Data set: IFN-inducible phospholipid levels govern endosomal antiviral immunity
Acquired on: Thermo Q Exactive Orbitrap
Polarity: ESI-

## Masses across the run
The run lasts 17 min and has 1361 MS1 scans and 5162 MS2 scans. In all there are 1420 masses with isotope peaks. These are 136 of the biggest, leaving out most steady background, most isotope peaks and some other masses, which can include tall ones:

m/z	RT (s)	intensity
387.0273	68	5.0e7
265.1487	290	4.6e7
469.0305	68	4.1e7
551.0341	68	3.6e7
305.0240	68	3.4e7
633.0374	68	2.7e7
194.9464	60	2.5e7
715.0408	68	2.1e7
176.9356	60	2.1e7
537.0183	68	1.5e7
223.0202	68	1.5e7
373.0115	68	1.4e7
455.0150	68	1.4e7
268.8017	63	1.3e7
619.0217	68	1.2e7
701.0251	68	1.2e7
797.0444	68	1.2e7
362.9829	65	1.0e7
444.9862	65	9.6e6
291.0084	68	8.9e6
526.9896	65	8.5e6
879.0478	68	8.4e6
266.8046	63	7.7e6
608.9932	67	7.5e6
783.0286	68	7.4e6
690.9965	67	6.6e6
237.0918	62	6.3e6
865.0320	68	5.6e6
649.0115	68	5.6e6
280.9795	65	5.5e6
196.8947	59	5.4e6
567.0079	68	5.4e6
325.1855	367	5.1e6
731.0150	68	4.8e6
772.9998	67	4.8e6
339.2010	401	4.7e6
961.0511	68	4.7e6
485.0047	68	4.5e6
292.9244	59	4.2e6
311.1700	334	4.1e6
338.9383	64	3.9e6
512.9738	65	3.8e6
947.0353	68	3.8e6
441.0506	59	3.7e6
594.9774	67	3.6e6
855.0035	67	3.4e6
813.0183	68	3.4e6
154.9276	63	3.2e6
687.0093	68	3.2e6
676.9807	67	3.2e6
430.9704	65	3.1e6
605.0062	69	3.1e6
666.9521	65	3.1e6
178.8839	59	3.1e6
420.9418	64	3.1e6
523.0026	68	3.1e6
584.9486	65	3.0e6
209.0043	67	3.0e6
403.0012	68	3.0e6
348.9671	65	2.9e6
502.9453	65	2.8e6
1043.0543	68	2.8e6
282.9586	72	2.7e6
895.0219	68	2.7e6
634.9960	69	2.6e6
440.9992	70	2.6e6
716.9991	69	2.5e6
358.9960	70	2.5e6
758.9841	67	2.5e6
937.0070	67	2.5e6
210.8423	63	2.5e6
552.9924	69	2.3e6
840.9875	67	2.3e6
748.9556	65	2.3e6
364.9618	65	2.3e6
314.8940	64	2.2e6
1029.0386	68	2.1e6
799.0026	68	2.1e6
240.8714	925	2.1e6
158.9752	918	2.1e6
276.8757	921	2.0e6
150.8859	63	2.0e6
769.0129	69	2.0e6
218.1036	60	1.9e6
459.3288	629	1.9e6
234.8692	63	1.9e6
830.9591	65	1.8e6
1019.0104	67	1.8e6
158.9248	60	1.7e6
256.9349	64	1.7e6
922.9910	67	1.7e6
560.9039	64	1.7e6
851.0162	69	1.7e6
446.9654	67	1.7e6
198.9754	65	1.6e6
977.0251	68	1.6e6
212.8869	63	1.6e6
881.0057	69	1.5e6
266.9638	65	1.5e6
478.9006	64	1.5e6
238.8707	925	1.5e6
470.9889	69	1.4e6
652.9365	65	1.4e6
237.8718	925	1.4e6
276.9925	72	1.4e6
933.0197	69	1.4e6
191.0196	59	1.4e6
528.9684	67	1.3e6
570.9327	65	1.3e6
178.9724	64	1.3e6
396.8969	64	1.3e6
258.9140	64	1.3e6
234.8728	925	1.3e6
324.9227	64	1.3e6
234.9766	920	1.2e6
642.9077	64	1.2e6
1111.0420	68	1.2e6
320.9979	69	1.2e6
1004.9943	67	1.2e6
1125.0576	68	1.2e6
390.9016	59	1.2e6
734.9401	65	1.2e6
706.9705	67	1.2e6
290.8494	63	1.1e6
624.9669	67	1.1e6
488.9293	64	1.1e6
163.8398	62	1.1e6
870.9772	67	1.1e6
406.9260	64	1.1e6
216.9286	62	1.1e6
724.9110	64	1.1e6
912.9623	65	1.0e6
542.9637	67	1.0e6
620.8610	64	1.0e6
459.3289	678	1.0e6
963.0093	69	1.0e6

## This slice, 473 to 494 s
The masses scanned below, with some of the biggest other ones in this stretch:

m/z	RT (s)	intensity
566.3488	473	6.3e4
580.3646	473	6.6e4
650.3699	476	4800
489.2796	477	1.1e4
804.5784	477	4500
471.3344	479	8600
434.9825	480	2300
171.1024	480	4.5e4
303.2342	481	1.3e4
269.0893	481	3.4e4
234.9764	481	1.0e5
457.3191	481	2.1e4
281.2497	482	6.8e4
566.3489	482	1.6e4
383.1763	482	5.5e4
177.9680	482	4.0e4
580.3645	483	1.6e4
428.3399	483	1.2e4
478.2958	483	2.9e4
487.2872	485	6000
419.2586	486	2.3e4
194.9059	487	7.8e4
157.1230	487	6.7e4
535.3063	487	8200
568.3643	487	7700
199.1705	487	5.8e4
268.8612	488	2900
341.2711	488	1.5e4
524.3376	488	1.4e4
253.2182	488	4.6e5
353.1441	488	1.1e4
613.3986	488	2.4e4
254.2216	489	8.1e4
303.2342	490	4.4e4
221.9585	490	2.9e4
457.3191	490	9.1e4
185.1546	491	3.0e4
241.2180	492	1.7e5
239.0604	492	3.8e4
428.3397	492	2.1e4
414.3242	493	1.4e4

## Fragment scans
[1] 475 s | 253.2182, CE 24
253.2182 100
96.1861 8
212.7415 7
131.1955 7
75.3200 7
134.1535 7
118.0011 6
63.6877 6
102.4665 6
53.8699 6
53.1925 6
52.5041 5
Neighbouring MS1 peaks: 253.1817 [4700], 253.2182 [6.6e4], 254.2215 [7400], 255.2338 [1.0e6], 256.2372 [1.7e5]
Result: Tentative composition C16H29O2-. This scan alone may not settle the call.

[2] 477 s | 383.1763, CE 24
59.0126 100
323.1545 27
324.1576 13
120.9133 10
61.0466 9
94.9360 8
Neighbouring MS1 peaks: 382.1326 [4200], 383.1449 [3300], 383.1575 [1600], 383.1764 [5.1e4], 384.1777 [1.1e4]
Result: Losses from the precursor: C2H4O2 to 323.1545.

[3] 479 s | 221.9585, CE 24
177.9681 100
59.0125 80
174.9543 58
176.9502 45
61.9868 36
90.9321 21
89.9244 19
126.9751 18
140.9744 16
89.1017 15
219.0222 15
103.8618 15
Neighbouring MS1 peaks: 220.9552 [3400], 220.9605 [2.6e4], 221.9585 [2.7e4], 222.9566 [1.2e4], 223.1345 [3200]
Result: Likely inorganic or metal-containing ion.

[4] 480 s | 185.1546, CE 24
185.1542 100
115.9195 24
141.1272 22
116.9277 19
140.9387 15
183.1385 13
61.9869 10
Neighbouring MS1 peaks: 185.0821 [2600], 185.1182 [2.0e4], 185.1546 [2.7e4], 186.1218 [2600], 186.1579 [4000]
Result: Tentative composition C11H21O2-. This scan alone may not settle the call.

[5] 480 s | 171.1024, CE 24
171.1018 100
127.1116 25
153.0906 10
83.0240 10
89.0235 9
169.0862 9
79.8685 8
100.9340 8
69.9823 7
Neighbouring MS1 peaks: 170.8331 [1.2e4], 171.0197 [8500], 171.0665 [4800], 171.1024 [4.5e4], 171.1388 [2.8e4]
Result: Tentative composition C9H15O3-. This scan alone may not settle the call. The spectrum may be mixed.

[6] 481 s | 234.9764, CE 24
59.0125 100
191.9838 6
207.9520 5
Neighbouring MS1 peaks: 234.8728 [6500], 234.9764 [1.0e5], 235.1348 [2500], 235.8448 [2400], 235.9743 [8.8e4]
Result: Ranked ion formulas (unconfirmed): C6H4ClN2O6-, score 0.78.

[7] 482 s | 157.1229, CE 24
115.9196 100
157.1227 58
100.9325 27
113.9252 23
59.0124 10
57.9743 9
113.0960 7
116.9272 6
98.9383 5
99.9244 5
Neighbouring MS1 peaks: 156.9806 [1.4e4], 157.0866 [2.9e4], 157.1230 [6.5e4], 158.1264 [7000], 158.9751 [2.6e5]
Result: Tentative composition C9H17O2-. Much of the strong signal is not assigned to this ion. The spectrum may be mixed.

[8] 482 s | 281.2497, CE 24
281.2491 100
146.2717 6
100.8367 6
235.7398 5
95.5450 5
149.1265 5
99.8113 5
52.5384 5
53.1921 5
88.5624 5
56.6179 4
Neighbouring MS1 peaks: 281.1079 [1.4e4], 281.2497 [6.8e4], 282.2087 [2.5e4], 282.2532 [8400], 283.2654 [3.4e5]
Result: Tentative composition C18H33O2-. This scan alone may not settle the call.

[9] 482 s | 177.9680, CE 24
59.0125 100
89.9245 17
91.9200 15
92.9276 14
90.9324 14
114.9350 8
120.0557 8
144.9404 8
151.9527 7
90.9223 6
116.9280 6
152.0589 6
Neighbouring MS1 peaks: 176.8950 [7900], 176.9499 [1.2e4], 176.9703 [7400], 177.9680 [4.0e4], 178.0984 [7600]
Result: Likely inorganic or metal-containing ion.

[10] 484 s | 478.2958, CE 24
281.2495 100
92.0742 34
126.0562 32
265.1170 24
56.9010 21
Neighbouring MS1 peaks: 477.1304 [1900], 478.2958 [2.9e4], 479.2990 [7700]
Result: Tentatively the lipid LPE 18:1 (C23H46NO7P, [M-H]-). This scan alone may not settle the call.
Peaks: 281.2495 C18H33O2- | 126.0562 C6H8NO2-

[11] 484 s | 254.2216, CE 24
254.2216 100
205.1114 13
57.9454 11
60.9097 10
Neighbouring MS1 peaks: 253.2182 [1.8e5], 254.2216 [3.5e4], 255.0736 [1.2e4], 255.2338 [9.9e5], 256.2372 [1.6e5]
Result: Tentative composition C16H29O2-. What was isolated is the M+1 isotope of that ion.

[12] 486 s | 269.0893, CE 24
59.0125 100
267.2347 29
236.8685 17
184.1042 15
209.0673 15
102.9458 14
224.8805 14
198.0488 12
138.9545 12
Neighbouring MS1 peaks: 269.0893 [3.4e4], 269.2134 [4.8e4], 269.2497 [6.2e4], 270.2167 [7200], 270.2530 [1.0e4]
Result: Ranked ion formulas (unconfirmed): C10H21O4S2-, score 0.19; C10H13N4O5-, score 0.18; C9H17O9-, score 0.12. The spectrum may be mixed.

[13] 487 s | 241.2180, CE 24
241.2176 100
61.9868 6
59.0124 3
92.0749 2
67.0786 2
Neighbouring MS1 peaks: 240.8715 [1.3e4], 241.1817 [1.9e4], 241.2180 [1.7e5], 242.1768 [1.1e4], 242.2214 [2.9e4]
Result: Tentative composition C15H29O2-.

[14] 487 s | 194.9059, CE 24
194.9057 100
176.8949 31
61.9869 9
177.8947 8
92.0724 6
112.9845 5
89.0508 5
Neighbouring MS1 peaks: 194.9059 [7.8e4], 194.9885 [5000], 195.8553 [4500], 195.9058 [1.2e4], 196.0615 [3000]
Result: Likely inorganic or metal-containing ion.

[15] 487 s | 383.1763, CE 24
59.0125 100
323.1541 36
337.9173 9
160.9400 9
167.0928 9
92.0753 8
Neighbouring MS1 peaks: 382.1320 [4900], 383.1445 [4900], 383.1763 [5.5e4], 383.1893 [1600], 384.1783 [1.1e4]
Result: Losses from the precursor: C2H4O2 to 323.1541. Ranked ion formulas (unconfirmed): C16H33O6P2-, score 0.54. Top candidate: [M-H]- of C16H34O6P2. Under C16H33O6P2-: assigned product ions: 323.1541 C14H29O4P2-, 59.0125 C2H3O2-.

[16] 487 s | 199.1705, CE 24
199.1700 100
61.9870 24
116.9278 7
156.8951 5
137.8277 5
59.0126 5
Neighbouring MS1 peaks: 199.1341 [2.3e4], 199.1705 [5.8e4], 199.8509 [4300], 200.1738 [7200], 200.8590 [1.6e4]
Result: Tentative composition C12H23O2-.

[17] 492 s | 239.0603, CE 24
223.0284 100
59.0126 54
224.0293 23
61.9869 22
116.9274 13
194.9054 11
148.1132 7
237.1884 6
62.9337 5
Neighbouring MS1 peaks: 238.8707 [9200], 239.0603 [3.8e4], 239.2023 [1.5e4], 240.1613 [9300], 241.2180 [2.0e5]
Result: Ranked ion formulas (unconfirmed): C8H15O6S-, score 0.24; C9H11N4O2S-, score 0.09. The spectrum may be mixed.

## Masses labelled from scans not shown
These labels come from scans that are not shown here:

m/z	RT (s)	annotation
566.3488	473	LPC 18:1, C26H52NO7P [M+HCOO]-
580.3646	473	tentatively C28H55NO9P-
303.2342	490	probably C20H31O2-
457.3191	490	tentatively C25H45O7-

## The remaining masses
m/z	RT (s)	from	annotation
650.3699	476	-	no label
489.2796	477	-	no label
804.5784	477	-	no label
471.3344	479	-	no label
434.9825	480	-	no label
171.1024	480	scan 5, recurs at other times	tentatively C9H15O3- (the spectrum may be mixed) (perhaps background, or a peak's tail)
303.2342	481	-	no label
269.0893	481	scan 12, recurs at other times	no label (perhaps background, or a peak's tail)
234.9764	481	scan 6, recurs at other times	no label (perhaps background, or a peak's tail)
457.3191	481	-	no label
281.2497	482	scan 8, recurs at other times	tentatively C18H33O2- (perhaps background, or a peak's tail)
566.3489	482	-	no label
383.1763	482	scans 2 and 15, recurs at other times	no label (perhaps background, or a peak's tail)
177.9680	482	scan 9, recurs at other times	probably an inorganic or metal-containing ion (perhaps background, or a peak's tail)
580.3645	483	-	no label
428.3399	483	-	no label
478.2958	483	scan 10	tentatively LPE 18:1, C23H46NO7P [M-H]-
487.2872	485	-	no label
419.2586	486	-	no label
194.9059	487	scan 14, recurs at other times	probably an inorganic or metal-containing ion (perhaps background, or a peak's tail)
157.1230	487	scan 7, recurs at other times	tentatively C9H17O2- (the spectrum may be mixed) (perhaps background, or a peak's tail)
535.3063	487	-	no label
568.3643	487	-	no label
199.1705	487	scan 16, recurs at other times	tentatively C12H23O2- (perhaps background, or a peak's tail)
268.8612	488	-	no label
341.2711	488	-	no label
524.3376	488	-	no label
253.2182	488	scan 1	tentatively C16H29O2-
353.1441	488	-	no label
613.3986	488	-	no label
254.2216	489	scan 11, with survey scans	probably an isotope peak of 253.2182
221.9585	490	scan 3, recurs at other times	probably an inorganic or metal-containing ion (perhaps background, or a peak's tail)
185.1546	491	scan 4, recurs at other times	tentatively C11H21O2- (perhaps background, or a peak's tail)
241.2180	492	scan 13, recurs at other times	tentatively C15H29O2- (perhaps background, or a peak's tail)
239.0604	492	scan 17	no label
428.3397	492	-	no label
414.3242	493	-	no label